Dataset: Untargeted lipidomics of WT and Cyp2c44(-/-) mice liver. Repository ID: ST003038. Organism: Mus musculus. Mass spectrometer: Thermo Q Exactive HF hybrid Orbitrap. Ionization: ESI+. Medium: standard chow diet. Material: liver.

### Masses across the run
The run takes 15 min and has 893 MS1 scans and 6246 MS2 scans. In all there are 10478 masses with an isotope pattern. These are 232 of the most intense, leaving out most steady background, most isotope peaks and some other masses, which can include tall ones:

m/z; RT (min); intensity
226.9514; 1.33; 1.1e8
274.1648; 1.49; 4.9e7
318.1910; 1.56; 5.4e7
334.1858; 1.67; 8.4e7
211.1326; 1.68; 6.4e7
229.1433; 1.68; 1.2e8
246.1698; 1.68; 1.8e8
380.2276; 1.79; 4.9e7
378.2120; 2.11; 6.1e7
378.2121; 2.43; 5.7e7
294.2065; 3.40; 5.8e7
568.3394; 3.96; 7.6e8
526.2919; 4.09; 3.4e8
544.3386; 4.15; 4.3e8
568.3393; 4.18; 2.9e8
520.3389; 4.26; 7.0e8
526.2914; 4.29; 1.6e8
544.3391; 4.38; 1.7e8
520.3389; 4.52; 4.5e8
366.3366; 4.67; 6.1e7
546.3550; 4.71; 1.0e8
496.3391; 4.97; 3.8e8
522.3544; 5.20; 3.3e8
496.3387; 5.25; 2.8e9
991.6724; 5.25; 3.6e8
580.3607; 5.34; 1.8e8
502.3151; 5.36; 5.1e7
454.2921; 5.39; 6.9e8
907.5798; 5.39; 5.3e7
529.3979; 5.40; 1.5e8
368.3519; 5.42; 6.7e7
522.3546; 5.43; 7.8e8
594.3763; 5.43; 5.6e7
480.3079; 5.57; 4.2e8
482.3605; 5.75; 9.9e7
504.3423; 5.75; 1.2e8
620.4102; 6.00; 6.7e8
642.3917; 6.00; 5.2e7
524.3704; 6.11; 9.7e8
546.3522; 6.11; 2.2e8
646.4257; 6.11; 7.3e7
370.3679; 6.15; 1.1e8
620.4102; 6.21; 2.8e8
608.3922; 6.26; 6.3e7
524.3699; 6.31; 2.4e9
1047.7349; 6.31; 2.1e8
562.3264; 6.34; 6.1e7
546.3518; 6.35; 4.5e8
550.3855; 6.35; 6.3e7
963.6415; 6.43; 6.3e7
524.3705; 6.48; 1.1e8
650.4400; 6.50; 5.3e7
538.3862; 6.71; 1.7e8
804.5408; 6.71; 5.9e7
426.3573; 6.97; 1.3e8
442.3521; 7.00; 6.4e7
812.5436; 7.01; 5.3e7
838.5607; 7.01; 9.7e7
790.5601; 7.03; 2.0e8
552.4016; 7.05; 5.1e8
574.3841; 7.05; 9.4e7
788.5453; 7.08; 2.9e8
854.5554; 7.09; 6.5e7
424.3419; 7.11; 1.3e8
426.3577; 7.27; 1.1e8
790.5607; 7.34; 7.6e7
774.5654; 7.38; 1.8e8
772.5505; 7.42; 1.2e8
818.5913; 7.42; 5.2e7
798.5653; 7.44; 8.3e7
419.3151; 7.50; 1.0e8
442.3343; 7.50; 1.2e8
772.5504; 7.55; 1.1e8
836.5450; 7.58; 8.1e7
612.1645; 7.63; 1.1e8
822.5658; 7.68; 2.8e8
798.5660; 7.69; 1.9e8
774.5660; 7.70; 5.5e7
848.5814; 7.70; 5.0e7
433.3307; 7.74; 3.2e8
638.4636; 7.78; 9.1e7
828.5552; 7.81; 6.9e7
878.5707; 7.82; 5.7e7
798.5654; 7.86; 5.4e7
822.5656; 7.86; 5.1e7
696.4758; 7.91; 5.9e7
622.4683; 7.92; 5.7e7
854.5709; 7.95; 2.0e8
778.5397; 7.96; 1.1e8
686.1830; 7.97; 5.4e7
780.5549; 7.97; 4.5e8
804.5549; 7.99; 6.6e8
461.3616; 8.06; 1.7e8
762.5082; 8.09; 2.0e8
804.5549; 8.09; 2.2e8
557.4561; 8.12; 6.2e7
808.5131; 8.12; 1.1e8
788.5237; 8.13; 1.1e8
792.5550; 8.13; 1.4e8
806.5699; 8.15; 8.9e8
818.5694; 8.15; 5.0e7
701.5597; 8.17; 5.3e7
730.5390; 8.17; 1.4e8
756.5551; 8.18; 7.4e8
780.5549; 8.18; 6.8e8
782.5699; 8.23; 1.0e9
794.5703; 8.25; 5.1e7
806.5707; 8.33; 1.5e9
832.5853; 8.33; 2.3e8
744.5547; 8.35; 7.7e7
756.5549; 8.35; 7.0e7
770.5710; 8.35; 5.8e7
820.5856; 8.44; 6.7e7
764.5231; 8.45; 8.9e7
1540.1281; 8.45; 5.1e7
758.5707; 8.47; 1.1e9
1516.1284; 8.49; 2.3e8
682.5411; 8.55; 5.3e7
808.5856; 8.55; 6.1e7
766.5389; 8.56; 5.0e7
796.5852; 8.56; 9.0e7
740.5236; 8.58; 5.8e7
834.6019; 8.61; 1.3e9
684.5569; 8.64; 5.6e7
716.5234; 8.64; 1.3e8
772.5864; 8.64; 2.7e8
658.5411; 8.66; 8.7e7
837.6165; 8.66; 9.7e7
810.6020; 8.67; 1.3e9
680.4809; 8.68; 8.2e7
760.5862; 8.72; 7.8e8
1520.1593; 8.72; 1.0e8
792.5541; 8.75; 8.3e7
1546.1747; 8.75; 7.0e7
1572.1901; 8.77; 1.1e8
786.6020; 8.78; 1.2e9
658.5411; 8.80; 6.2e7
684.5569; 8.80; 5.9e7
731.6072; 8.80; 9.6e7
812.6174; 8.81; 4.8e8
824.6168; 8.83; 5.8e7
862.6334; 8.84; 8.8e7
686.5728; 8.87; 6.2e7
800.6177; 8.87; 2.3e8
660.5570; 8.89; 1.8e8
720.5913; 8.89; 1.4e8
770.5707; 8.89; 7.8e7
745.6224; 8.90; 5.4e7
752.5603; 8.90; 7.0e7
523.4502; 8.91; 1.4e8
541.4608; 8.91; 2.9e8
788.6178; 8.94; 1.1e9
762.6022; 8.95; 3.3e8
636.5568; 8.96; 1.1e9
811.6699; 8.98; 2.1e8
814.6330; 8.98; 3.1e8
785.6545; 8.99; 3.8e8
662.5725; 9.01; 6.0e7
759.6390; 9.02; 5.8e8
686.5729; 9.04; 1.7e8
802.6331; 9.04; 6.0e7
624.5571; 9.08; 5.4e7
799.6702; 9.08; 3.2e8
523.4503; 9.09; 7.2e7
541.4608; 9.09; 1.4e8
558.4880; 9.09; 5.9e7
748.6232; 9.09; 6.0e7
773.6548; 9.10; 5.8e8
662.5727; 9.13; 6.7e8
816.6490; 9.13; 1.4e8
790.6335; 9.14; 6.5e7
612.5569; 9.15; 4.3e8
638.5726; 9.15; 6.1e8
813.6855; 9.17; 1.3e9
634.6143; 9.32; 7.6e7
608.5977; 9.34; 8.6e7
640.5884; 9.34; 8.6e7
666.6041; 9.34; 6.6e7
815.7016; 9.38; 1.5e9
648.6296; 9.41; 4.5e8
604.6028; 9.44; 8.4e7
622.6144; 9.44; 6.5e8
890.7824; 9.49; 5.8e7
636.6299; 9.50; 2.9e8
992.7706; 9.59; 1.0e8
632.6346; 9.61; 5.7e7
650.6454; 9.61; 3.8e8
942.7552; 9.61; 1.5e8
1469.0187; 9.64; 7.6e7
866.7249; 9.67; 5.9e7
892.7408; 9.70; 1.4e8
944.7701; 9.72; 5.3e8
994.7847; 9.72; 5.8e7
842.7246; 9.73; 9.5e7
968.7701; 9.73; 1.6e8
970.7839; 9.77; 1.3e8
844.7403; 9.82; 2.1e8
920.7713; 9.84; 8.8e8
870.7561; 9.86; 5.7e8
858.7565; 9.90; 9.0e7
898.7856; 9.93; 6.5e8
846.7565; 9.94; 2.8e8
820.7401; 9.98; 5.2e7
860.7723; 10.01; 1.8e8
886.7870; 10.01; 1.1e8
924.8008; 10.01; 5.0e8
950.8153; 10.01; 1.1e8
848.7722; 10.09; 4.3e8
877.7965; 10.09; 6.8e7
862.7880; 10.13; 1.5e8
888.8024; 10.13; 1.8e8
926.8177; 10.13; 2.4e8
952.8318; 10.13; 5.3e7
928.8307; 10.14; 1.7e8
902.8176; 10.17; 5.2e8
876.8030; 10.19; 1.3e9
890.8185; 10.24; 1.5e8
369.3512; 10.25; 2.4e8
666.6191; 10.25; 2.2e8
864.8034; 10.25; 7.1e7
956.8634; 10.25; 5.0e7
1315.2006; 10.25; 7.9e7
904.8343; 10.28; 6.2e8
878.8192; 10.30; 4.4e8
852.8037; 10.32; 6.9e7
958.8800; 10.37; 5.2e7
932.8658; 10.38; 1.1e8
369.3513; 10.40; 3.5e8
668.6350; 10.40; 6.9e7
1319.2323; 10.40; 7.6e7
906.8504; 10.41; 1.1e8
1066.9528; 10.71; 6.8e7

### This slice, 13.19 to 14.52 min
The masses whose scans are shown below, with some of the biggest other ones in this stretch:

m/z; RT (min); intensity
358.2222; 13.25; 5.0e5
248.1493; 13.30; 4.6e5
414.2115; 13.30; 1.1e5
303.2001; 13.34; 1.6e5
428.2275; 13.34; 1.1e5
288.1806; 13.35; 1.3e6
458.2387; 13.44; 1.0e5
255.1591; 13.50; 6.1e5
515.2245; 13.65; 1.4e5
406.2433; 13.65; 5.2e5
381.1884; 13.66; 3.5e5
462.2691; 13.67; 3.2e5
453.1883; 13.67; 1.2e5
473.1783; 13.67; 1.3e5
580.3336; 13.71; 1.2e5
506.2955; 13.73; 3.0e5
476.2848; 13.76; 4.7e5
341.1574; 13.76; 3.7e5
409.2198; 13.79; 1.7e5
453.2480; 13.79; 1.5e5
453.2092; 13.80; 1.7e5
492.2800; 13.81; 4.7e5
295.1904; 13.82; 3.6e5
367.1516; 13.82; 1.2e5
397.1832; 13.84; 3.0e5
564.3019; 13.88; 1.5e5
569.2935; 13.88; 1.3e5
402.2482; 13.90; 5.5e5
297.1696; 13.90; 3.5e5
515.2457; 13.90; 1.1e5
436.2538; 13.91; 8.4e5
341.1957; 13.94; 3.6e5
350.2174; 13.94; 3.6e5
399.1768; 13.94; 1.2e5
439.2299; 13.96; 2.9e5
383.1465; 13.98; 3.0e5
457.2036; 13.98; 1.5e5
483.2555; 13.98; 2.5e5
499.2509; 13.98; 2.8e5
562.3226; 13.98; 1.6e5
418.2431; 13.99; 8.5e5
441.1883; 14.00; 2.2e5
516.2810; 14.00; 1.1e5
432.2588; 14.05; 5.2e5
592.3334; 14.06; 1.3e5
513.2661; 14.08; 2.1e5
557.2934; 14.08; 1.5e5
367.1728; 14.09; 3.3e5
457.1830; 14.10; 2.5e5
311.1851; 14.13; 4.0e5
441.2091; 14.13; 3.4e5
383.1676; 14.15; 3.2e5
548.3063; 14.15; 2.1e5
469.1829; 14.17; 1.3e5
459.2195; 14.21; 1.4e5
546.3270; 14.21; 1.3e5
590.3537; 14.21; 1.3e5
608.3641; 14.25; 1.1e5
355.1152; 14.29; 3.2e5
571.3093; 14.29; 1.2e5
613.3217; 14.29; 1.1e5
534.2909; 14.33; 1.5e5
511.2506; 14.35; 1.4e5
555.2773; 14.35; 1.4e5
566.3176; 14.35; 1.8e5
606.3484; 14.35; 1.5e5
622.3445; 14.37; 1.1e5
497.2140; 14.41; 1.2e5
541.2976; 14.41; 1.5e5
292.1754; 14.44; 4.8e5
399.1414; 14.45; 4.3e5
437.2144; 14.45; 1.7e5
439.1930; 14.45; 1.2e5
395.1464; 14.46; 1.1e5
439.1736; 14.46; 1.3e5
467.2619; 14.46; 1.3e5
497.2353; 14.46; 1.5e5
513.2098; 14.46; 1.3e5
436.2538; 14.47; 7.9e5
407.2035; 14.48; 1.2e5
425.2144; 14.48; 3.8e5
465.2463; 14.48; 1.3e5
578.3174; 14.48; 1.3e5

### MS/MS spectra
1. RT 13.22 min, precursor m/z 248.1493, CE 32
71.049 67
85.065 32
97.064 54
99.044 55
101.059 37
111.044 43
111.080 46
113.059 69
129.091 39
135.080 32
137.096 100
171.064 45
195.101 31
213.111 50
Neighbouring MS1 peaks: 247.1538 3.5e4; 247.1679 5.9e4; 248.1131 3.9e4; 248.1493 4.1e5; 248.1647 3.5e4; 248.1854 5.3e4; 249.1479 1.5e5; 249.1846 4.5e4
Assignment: The ion is C11H22NO5+.
Peak assignments:
  71.049 C4H7O+ loss of C7H15NO4
  85.065 C5H9O+ loss of C6H13NO4
  97.064 C6H9O+ loss of C5H13NO4
  99.044 C5H7O2+ loss of C6H15NO3
  101.059 C5H9O2+ loss of C6H13NO3
  111.044 C6H7O2+
  111.080 C7H11O+ loss of C4H11NO4
  113.059 C6H9O2+ loss of C5H13NO3
  129.091 C7H13O2+ loss of C4H9NO3
  135.080 C9H11O+
  137.096 C9H13O+
  171.064 C8H11O4+
  195.101 C11H15O3+ loss of 2 H2O + NH3
  213.111 C11H17O4+ loss of H2O + NH3

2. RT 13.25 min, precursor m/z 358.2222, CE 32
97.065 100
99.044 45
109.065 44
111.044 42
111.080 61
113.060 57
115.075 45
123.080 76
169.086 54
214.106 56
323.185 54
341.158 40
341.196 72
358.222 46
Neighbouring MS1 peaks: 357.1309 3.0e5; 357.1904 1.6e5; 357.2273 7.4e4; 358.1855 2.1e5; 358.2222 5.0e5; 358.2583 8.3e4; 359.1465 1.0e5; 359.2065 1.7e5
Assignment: The ion is C18H32NO6+.
Peak assignments:
  97.065 C6H9O+
  99.044 C5H7O2+
  109.065 C7H9O+
  111.044 C6H7O2+
  111.080 C7H11O+
  113.060 C6H9O2+
  115.075 C6H11O2+
  169.086 C9H13O3+ loss of C9H19NO3
  214.106 C10H16NO4+ loss of C8H16O2
  323.185 C18H27O5+ loss of H2O + NH3
  341.196 C18H29O6+ loss of NH3
  358.222 C18H32NO6+ (precursor)

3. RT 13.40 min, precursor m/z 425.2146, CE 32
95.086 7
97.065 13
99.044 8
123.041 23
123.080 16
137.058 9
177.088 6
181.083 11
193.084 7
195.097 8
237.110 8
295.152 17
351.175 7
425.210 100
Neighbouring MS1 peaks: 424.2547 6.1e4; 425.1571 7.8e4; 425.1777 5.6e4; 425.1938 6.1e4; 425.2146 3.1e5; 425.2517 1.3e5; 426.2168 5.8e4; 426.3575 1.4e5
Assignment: Small ions: 95.086 C7H11+. Formula candidates: C20H34NaO8+, score 0.16. The spectrum may be mixed.

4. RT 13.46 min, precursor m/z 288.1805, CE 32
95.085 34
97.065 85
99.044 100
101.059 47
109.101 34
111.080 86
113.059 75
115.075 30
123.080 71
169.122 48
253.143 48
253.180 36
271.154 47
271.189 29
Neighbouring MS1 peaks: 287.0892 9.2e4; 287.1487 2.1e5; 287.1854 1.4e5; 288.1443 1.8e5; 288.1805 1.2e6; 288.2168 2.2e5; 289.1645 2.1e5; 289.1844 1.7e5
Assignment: Ion C14H26NO5+, likely [M+NH4]+ of C14H22O5; structure open.
Peak assignments:
  95.085 C7H11+ loss of C7H15NO5
  97.065 C6H9O+ loss of C8H17NO4
  99.044 C5H7O2+ loss of C9H19NO3
  101.059 C5H9O2+ loss of C9H17NO3
  109.101 C8H13+ loss of C6H13NO5
  111.080 C7H11O+ loss of C7H15NO4
  113.059 C6H9O2+ loss of C8H17NO3
  115.075 C6H11O2+ loss of C8H15NO3
  169.122 C10H17O2+ loss of C4H9NO3
  253.143 C14H21O4+ loss of H2O + NH3
  271.154 C14H23O5+ loss of NH3

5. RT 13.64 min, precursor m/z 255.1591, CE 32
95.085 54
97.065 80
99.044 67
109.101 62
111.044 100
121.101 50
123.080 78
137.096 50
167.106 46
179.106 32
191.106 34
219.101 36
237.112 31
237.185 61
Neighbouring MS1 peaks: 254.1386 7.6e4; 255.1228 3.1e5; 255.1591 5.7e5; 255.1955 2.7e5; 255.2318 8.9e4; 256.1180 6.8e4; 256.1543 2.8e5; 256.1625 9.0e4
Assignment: Ion C14H23O4+, likely [M+H]+ of C14H22O4; structure open. The spectrum may be mixed.
Peak assignments:
  95.085 C7H11+ loss of C7H12O4
  97.065 C6H9O+ loss of C8H14O3
  99.044 C5H7O2+ loss of C9H16O2
  109.101 C8H13+ loss of C6H10O4
  111.044 C6H7O2+ loss of C8H16O2
  137.096 C9H13O+ loss of C5H10O3
  167.106 C10H15O2+ loss of C4H8O2
  179.106 C11H15O2+ loss of C3H8O2
  191.106 C12H15O2+

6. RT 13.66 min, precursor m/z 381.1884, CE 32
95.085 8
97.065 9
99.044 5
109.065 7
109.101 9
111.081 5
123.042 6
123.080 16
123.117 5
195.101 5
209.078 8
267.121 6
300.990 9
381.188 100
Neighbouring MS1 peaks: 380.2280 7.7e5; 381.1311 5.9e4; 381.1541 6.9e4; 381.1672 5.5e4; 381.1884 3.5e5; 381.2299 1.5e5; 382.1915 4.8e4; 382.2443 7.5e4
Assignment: Ion C18H30NaO7+, likely [M+Na]+ of C18H30O7; structure open. The spectrum may be mixed.
Peak assignments:
  95.085 C7H11+
  97.065 C6H9O+
  99.044 C5H7O2+
  109.065 C7H9O+
  109.101 C8H13+
  111.081 C7H11O+
  123.042 C5H8NaO2+
  195.101 C11H15O3+ loss of C7H15NaO4
  209.078 C9H14NaO4+ loss of C9H16O3
  381.188 C18H30NaO7+ (precursor)

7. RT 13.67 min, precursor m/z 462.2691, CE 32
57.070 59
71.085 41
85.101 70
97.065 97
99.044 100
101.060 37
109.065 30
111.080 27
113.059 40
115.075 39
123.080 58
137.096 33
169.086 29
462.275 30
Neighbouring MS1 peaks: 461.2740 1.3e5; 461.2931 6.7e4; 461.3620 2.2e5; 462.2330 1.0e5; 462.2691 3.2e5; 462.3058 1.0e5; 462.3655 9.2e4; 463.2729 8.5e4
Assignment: Formula candidates: C22H40NO9+, score 0.53. Under C22H40NO9+: fragments: 169.086 C9H13O3+, 137.096 C9H13O+, 115.075 C6H11O2+, 113.059 C6H9O2+, 111.080 C7H11O+, 109.065 C7H9O+, 101.060 C5H9O2+, 99.044 C5H7O2+, 97.065 C6H9O+, 85.101 C6H13+, 71.085 C5H11+, 57.070 C4H9+.

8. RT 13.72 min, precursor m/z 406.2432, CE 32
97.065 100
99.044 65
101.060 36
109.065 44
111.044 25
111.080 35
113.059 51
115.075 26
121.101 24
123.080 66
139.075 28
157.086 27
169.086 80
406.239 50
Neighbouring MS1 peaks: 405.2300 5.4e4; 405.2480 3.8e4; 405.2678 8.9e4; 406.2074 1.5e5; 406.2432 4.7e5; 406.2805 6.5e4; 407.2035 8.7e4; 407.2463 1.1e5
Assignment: Formula candidates: C19H36NO8+, score 0.71. Under C19H36NO8+: peaks explained: 169.086 C9H13O3+, 157.086 C8H13O3+, 139.075 C8H11O2+, 115.075 C6H11O2+, 113.059 C6H9O2+, 111.080 C7H11O+, 111.044 C6H7O2+, 109.065 C7H9O+, 101.060 C5H9O2+, 99.044 C5H7O2+, 97.065 C6H9O+.

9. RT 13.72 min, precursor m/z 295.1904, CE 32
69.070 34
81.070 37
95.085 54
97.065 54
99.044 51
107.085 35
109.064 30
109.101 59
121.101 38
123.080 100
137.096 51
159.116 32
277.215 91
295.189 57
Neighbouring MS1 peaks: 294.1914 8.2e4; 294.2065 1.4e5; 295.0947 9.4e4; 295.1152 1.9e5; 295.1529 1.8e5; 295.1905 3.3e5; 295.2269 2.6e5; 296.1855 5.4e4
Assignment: The ion is C17H27O4+.
Peak assignments:
  69.070 C5H9+
  81.070 C6H9+
  95.085 C7H11+
  97.065 C6H9O+ loss of C11H18O3
  99.044 C5H7O2+ loss of C12H20O2
  107.085 C8H11+ loss of C9H16O4
  109.064 C7H9O+ loss of C10H18O3
  109.101 C8H13+ loss of C9H14O4
  137.096 C9H13O+ loss of C8H14O3
  159.116 C12H15+ loss of C5H12O4
  295.189 C17H27O4+ (precursor)

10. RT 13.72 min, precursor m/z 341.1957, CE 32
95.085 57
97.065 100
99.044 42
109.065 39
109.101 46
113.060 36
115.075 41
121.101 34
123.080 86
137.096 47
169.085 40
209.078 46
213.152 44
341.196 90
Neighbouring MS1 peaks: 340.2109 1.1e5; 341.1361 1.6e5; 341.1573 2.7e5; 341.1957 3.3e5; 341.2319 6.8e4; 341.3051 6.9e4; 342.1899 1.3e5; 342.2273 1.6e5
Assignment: Ion formula probably C18H29O6+. A better scan would help confirm this. The spectrum may be mixed.
Peak assignments:
  95.085 C7H11+
  97.065 C6H9O+
  99.044 C5H7O2+
  109.065 C7H9O+
  109.101 C8H13+
  113.060 C6H9O2+
  115.075 C6H11O2+
  137.096 C9H13O+
  169.085 C9H13O3+ loss of C9H16O3
  341.196 C18H29O6+ (precursor)

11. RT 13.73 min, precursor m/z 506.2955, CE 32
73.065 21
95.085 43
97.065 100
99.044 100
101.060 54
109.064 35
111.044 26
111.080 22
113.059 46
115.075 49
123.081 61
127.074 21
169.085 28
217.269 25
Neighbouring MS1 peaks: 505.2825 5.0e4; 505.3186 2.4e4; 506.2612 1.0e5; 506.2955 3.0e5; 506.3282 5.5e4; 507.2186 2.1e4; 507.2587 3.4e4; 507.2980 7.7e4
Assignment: Formula candidates: C24H44NO10+, score 0.53. Under C24H44NO10+: fragments: 169.085 C9H13O3+, 127.074 C7H11O2+, 115.075 C6H11O2+, 113.059 C6H9O2+, 111.080 C7H11O+, 111.044 C6H7O2+, 109.064 C7H9O+, 101.060 C5H9O2+, 99.044 C5H7O2+, 97.065 C6H9O+, 95.085 C7H11+, 73.065 C4H9O+.

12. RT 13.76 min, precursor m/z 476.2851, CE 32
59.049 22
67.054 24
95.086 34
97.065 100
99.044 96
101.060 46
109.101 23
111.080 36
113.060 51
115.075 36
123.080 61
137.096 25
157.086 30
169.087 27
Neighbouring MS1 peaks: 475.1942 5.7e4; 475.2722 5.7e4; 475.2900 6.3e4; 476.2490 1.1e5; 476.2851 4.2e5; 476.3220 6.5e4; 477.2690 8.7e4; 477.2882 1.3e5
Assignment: Ion formula probably C23H42NO9+.
Peak assignments:
  59.049 C3H7O+
  67.054 C5H7+
  95.086 C7H11+
  97.065 C6H9O+
  99.044 C5H7O2+
  101.060 C5H9O2+
  109.101 C8H13+
  111.080 C7H11O+
  113.060 C6H9O2+
  115.075 C6H11O2+
  137.096 C9H13O+
  157.086 C8H13O3+
  169.087 C9H13O3+

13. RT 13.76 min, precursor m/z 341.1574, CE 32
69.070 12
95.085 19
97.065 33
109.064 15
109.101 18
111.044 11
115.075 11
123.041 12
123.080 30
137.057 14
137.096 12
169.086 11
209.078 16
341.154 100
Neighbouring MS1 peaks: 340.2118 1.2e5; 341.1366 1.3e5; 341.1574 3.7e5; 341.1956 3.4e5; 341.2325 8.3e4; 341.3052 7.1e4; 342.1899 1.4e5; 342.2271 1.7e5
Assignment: Ion C15H26NaO7+, likely [M+Na]+ of C15H26O7; structure open. A better scan would help confirm this. The spectrum may be mixed.
Peak assignments:
  69.070 C5H9+
  95.085 C7H11+
  97.065 C6H9O+
  109.064 C7H9O+
  109.101 C8H13+
  111.044 C6H7O2+
  115.075 C6H11O2+
  123.041 C5H8NaO2+
  137.057 C6H10NaO2+
  137.096 C9H13O+
  169.086 C9H13O3+ loss of C6H13NaO4
  209.078 C9H14NaO4+ loss of C6H12O3
  341.154 C15H26NaO7+ (precursor)

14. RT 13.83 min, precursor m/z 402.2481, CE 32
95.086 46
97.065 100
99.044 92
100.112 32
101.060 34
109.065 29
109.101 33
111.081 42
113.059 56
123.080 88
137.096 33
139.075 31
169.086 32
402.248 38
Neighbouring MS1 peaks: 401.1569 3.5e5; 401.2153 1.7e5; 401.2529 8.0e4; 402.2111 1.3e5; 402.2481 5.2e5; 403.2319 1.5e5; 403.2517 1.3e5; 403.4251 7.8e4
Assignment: Ion formula probably C20H36NO7+.
Peak assignments:
  95.086 C7H11+
  97.065 C6H9O+
  99.044 C5H7O2+
  101.060 C5H9O2+
  109.065 C7H9O+
  109.101 C8H13+
  111.081 C7H11O+
  113.059 C6H9O2+
  137.096 C9H13O+
  139.075 C8H11O2+
  169.086 C9H13O3+
  402.248 C20H36NO7+ (precursor)

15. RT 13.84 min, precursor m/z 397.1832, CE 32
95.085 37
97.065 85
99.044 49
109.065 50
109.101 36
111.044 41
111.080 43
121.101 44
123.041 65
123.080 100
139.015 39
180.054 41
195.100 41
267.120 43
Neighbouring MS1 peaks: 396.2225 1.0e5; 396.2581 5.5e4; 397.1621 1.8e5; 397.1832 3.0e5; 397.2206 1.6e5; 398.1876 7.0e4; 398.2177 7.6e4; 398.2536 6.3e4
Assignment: Ion C18H30NaO8+, likely [M+Na]+ of C18H30O8; structure open. This ion alone may not settle the call. The spectrum may be mixed.
Peak assignments:
  95.085 C7H11+
  97.065 C6H9O+
  99.044 C5H7O2+
  109.065 C7H9O+
  109.101 C8H13+
  111.044 C6H7O2+
  111.080 C7H11O+
  123.041 C5H8NaO2+
  195.100 C9H16NaO3+

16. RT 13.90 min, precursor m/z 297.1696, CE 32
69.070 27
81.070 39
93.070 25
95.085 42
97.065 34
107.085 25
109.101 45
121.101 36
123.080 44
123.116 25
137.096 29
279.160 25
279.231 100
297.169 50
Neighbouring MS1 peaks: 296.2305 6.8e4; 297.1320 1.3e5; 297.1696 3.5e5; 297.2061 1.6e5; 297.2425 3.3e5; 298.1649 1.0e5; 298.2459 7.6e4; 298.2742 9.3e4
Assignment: Ion formula probably C16H25O5+. The spectrum may be mixed.
Peak assignments:
  69.070 C5H9+
  81.070 C6H9+
  93.070 C7H9+
  95.085 C7H11+
  97.065 C6H9O+
  107.085 C8H11+ loss of C8H14O5
  109.101 C8H13+ loss of C8H12O5
  137.096 C9H13O+ loss of C7H12O4
  279.160 C16H23O4+ loss of H2O
  297.169 C16H25O5+ (precursor)

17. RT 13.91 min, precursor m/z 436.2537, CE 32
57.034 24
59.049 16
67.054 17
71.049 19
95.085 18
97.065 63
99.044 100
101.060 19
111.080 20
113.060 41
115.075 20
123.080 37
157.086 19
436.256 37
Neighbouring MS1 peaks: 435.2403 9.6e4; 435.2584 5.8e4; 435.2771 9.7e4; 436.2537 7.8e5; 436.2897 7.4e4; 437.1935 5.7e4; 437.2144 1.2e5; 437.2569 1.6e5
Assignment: Ion C20H38NO9+, likely [M+NH4]+ of C20H34O9; structure open.
Peak assignments:
  57.034 C3H5O+
  59.049 C3H7O+
  67.054 C5H7+
  71.049 C4H7O+
  95.085 C7H11+
  97.065 C6H9O+
  99.044 C5H7O2+
  101.060 C5H9O2+
  111.080 C7H11O+
  113.060 C6H9O2+
  115.075 C6H11O2+
  157.086 C8H13O3+
  436.256 C20H38NO9+ (precursor)

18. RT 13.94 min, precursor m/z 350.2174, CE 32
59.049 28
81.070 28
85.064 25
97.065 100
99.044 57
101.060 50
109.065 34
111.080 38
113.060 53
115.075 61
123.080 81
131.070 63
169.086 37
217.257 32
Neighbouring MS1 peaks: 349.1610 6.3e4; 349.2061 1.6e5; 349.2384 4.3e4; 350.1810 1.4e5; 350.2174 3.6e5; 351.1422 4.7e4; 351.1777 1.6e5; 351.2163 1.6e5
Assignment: Ion C16H32NO7+, likely [M+NH4]+ of C16H28O7; structure open.
Peak assignments:
  59.049 C3H7O+
  81.070 C6H9+
  85.064 C5H9O+
  97.065 C6H9O+
  99.044 C5H7O2+
  101.060 C5H9O2+
  109.065 C7H9O+
  111.080 C7H11O+
  113.060 C6H9O2+
  115.075 C6H11O2+
  131.070 C6H11O3+
  169.086 C9H13O3+

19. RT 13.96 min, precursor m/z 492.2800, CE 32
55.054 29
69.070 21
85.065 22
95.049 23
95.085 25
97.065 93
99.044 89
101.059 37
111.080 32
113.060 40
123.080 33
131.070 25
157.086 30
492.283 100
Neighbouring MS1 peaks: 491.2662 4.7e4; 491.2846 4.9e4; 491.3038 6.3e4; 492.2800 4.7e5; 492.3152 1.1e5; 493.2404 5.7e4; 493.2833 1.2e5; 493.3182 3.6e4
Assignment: The ion is C23H42NO10+. A better scan would help confirm this.
Peak assignments:
  55.054 C4H7+
  69.070 C5H9+
  85.065 C5H9O+
  95.049 C6H7O+
  95.085 C7H11+
  97.065 C6H9O+
  99.044 C5H7O2+
  101.059 C5H9O2+
  111.080 C7H11O+
  113.060 C6H9O2+
  131.070 C6H11O3+
  157.086 C8H13O3+
  492.283 C23H42NO10+ (precursor)

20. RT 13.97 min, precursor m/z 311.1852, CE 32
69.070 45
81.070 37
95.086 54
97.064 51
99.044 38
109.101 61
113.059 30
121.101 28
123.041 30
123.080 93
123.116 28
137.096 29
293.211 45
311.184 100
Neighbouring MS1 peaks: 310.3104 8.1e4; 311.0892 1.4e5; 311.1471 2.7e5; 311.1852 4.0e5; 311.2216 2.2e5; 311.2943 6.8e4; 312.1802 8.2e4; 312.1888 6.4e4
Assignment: Ion formula probably C17H27O5+. The spectrum may be mixed.
Peak assignments:
  69.070 C5H9+
  81.070 C6H9+
  95.086 C7H11+
  97.064 C6H9O+
  99.044 C5H7O2+
  109.101 C8H13+
  113.059 C6H9O2+ loss of C11H18O3
  137.096 C9H13O+ loss of C8H14O4
  311.184 C17H27O5+ (precursor)

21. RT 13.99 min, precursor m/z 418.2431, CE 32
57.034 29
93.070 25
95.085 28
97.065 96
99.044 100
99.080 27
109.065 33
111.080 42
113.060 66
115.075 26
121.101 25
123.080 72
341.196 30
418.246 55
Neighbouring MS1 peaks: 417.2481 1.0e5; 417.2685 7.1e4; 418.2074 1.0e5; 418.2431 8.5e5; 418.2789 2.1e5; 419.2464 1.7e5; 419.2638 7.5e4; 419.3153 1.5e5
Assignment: Ion formula probably C20H36NO8+.
Peak assignments:
  57.034 C3H5O+
  93.070 C7H9+
  95.085 C7H11+
  97.065 C6H9O+
  99.044 C5H7O2+
  99.080 C6H11O+
  109.065 C7H9O+
  111.080 C7H11O+
  113.060 C6H9O2+
  115.075 C6H11O2+
  341.196 C18H29O6+ loss of C2H7NO2
  418.246 C20H36NO8+ (precursor)

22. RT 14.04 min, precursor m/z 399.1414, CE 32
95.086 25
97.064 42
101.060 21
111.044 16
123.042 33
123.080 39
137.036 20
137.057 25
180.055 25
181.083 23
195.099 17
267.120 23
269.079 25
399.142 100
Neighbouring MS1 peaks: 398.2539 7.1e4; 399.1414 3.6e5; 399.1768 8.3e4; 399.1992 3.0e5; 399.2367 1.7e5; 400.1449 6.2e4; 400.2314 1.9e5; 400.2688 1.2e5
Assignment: Ion formula probably C17H28KO8+. This ion alone may not settle the call. The spectrum may be mixed.
Peak assignments:
  95.086 C7H11+
  97.064 C6H9O+
  101.060 C5H9O2+
  111.044 C6H7O2+
  137.036 C6H10KO+
  269.079 C11H18KO5+ loss of C6H10O3
  399.142 C17H28KO8+ (precursor)

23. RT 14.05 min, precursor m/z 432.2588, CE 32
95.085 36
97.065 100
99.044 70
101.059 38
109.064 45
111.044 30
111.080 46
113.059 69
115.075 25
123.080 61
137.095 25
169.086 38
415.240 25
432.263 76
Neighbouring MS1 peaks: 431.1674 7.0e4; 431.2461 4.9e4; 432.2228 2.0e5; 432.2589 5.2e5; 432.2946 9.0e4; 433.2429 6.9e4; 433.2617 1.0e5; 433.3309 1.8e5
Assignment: Formula candidates: C21H38NO8+, score 0.61. Under C21H38NO8+: peaks explained: 169.086 C9H13O3+, 137.095 C9H13O+, 115.075 C6H11O2+, 113.059 C6H9O2+, 111.080 C7H11O+, 111.044 C6H7O2+, 109.064 C7H9O+, 101.059 C5H9O2+, 99.044 C5H7O2+, 97.065 C6H9O+, 95.085 C7H11+.

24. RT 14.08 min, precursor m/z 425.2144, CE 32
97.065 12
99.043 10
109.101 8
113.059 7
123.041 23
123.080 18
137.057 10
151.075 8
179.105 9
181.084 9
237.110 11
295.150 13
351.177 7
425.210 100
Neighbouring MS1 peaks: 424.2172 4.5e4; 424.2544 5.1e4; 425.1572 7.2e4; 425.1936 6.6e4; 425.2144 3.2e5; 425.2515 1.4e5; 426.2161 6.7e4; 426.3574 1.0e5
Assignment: Ion C20H34NaO8+, likely [M+Na]+ of C20H34O8; structure open. The spectrum may be mixed.
Peak assignments:
  97.065 C6H9O+
  99.043 C5H7O2+
  109.101 C8H13+
  113.059 C6H9O2+
  123.041 C5H8NaO2+
  137.057 C6H10NaO2+
  151.075 C9H11O2+
  181.084 C8H14NaO3+
  237.110 C11H18NaO4+ loss of C9H16O4
  295.150 C14H24NaO5+ loss of C6H10O3
  425.210 C20H34NaO8+ (precursor)

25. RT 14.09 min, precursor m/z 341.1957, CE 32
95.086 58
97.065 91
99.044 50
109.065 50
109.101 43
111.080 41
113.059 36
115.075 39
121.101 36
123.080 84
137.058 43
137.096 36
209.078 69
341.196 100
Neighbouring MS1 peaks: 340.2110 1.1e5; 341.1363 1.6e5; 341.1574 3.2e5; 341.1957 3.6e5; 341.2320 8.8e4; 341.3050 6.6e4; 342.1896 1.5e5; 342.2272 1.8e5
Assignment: Ion formula probably C18H29O6+. A better scan would help confirm this. The spectrum may be mixed.
Peak assignments:
  95.086 C7H11+
  97.065 C6H9O+
  99.044 C5H7O2+
  109.065 C7H9O+
  109.101 C8H13+
  111.080 C7H11O+
  113.059 C6H9O2+
  115.075 C6H11O2+
  137.096 C9H13O+
  341.196 C18H29O6+ (precursor)

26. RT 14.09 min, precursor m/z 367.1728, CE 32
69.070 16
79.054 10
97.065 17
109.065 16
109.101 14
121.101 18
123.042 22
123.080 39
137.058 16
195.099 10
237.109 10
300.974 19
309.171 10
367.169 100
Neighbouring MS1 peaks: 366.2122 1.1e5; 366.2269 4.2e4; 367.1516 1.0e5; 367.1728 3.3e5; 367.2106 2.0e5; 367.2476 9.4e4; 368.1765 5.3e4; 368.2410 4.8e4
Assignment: Ion C17H28NaO7+, likely [M+Na]+ of C17H28O7; structure open. This ion alone may not settle the call. The spectrum may be mixed.
Peak assignments:
  69.070 C5H9+
  79.054 C6H7+
  97.065 C6H9O+
  109.065 C7H9O+
  109.101 C8H13+
  123.042 C5H8NaO2+
  137.058 C6H10NaO2+
  195.099 C9H16NaO3+ loss of C8H12O4
  237.109 C11H18NaO4+ loss of C6H10O3
  309.171 C17H25O5+
  367.169 C17H28NaO7+ (precursor)

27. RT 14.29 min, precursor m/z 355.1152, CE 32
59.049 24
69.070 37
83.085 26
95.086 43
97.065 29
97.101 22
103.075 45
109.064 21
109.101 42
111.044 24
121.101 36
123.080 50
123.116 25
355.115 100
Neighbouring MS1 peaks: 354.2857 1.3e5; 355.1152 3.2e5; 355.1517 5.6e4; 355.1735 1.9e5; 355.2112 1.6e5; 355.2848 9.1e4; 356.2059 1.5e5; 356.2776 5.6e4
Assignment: Ion C15H24KO7+, likely [M+K]+ of C15H24O7; structure open. This ion alone may not settle the call. The spectrum may be mixed.
Peak assignments:
  59.049 C3H7O+
  69.070 C5H9+
  83.085 C6H11+
  95.086 C7H11+
  97.065 C6H9O+
  97.101 C7H13+
  103.075 C5H11O2+
  109.064 C7H9O+
  109.101 C8H13+
  111.044 C6H7O2+
  355.115 C15H24KO7+ (precursor)

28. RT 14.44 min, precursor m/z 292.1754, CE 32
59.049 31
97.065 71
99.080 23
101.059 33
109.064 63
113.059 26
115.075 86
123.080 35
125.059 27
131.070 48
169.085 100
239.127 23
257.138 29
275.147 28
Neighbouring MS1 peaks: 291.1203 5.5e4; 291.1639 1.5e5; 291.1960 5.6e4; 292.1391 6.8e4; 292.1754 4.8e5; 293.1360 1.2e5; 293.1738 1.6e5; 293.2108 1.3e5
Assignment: Ion C13H26NO6+, likely [M+NH4]+ of C13H22O6; structure open.
Peak assignments:
  59.049 C3H7O+
  97.065 C6H9O+ loss of C7H17NO5
  99.080 C6H11O+ loss of C7H15NO5
  101.059 C5H9O2+ loss of C8H17NO4
  109.064 C7H9O+
  113.059 C6H9O2+ loss of C7H17NO4
  115.075 C6H11O2+ loss of C7H15NO4
  125.059 C7H9O2+
  131.070 C6H11O3+ loss of C7H15NO3
  239.127 C13H19O4+ loss of 2 H2O + NH3
  257.138 C13H21O5+ loss of H2O + NH3
  275.147 C13H23O6+ loss of NH3

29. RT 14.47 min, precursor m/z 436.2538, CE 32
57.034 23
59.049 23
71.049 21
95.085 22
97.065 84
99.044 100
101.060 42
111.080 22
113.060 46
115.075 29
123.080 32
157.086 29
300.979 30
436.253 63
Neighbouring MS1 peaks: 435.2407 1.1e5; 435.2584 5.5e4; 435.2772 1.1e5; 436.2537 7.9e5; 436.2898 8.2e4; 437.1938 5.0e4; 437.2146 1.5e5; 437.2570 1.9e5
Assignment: Ion C20H38NO9+, likely [M+NH4]+ of C20H34O9; structure open.
Peak assignments:
  57.034 C3H5O+
  59.049 C3H7O+
  71.049 C4H7O+
  95.085 C7H11+
  97.065 C6H9O+
  99.044 C5H7O2+
  101.060 C5H9O2+
  111.080 C7H11O+
  113.060 C6H9O2+
  115.075 C6H11O2+
  157.086 C8H13O3+
  436.253 C20H38NO9+ (precursor)

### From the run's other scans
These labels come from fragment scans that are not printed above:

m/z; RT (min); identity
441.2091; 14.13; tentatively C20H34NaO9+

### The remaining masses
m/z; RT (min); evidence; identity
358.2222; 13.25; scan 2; C18H32NO6+
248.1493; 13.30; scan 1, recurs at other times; C11H22NO5+ (perhaps background, or a peak's tail)
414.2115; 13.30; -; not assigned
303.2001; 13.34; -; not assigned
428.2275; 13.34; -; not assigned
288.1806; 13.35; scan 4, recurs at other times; probably C14H22O5 [M+NH4]+ (perhaps background, or a peak's tail)
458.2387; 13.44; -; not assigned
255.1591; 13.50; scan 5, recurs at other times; probably C14H22O4 [M+H]+ (the spectrum may be mixed) (perhaps background, or a peak's tail)
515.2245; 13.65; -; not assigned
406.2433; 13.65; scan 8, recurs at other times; not assigned (perhaps background, or a peak's tail)
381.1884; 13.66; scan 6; probably C18H30O7 [M+Na]+ (the spectrum may be mixed)
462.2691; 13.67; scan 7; not assigned
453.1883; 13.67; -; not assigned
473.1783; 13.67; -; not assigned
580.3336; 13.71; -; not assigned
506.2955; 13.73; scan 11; not assigned
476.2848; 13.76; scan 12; tentatively C23H42NO9+
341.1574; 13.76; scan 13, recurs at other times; probably C15H26O7 [M+Na]+ (the spectrum may be mixed) (perhaps background, or a peak's tail)
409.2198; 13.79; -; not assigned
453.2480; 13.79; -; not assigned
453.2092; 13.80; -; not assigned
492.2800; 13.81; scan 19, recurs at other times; probably C23H42NO10+ (perhaps background, or a peak's tail)
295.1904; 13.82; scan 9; C17H27O4+
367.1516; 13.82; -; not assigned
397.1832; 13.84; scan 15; probably C18H30O8 [M+Na]+ (the spectrum may be mixed)
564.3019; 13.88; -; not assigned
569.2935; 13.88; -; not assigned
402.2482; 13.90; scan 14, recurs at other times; tentatively C20H36NO7+ (perhaps background, or a peak's tail)
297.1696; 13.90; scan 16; tentatively C16H25O5+ (the spectrum may be mixed)
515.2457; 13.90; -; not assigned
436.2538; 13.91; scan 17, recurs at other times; probably C20H34O9 [M+NH4]+ (perhaps background, or a peak's tail)
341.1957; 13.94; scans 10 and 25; tentatively C18H29O6+ (the spectrum may be mixed)
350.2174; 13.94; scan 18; probably C16H28O7 [M+NH4]+
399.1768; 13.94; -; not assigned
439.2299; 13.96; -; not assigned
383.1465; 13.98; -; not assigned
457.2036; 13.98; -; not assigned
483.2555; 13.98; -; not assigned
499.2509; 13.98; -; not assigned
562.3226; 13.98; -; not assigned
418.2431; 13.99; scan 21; tentatively C20H36NO8+
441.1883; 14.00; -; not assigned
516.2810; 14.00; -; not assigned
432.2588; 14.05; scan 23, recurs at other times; not assigned (perhaps background, or a peak's tail)
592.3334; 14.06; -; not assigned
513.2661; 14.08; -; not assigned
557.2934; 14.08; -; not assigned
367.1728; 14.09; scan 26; probably C17H28O7 [M+Na]+ (the spectrum may be mixed)
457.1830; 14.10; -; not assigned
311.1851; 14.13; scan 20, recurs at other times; tentatively C17H27O5+ (the spectrum may be mixed) (perhaps background, or a peak's tail)
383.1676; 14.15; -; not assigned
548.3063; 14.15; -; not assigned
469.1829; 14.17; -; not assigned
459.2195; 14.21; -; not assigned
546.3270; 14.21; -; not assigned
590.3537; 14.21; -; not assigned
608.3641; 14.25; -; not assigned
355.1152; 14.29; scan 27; probably C15H24O7 [M+K]+ (the spectrum may be mixed)
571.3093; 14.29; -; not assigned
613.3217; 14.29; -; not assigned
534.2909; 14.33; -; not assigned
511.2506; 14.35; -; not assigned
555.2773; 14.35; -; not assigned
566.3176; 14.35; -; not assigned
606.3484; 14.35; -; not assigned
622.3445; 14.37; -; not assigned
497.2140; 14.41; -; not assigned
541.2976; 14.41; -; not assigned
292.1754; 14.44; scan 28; probably C13H22O6 [M+NH4]+
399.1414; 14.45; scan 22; tentatively C17H28KO8+ (the spectrum may be mixed)
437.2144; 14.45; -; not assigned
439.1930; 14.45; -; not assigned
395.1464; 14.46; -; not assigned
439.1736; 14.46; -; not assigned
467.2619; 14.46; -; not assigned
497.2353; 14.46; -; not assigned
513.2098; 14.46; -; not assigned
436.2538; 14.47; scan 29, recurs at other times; probably C20H34O9 [M+NH4]+ (perhaps background, or a peak's tail)
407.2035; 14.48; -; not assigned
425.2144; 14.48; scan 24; probably C20H34O8 [M+Na]+ (the spectrum may be mixed)
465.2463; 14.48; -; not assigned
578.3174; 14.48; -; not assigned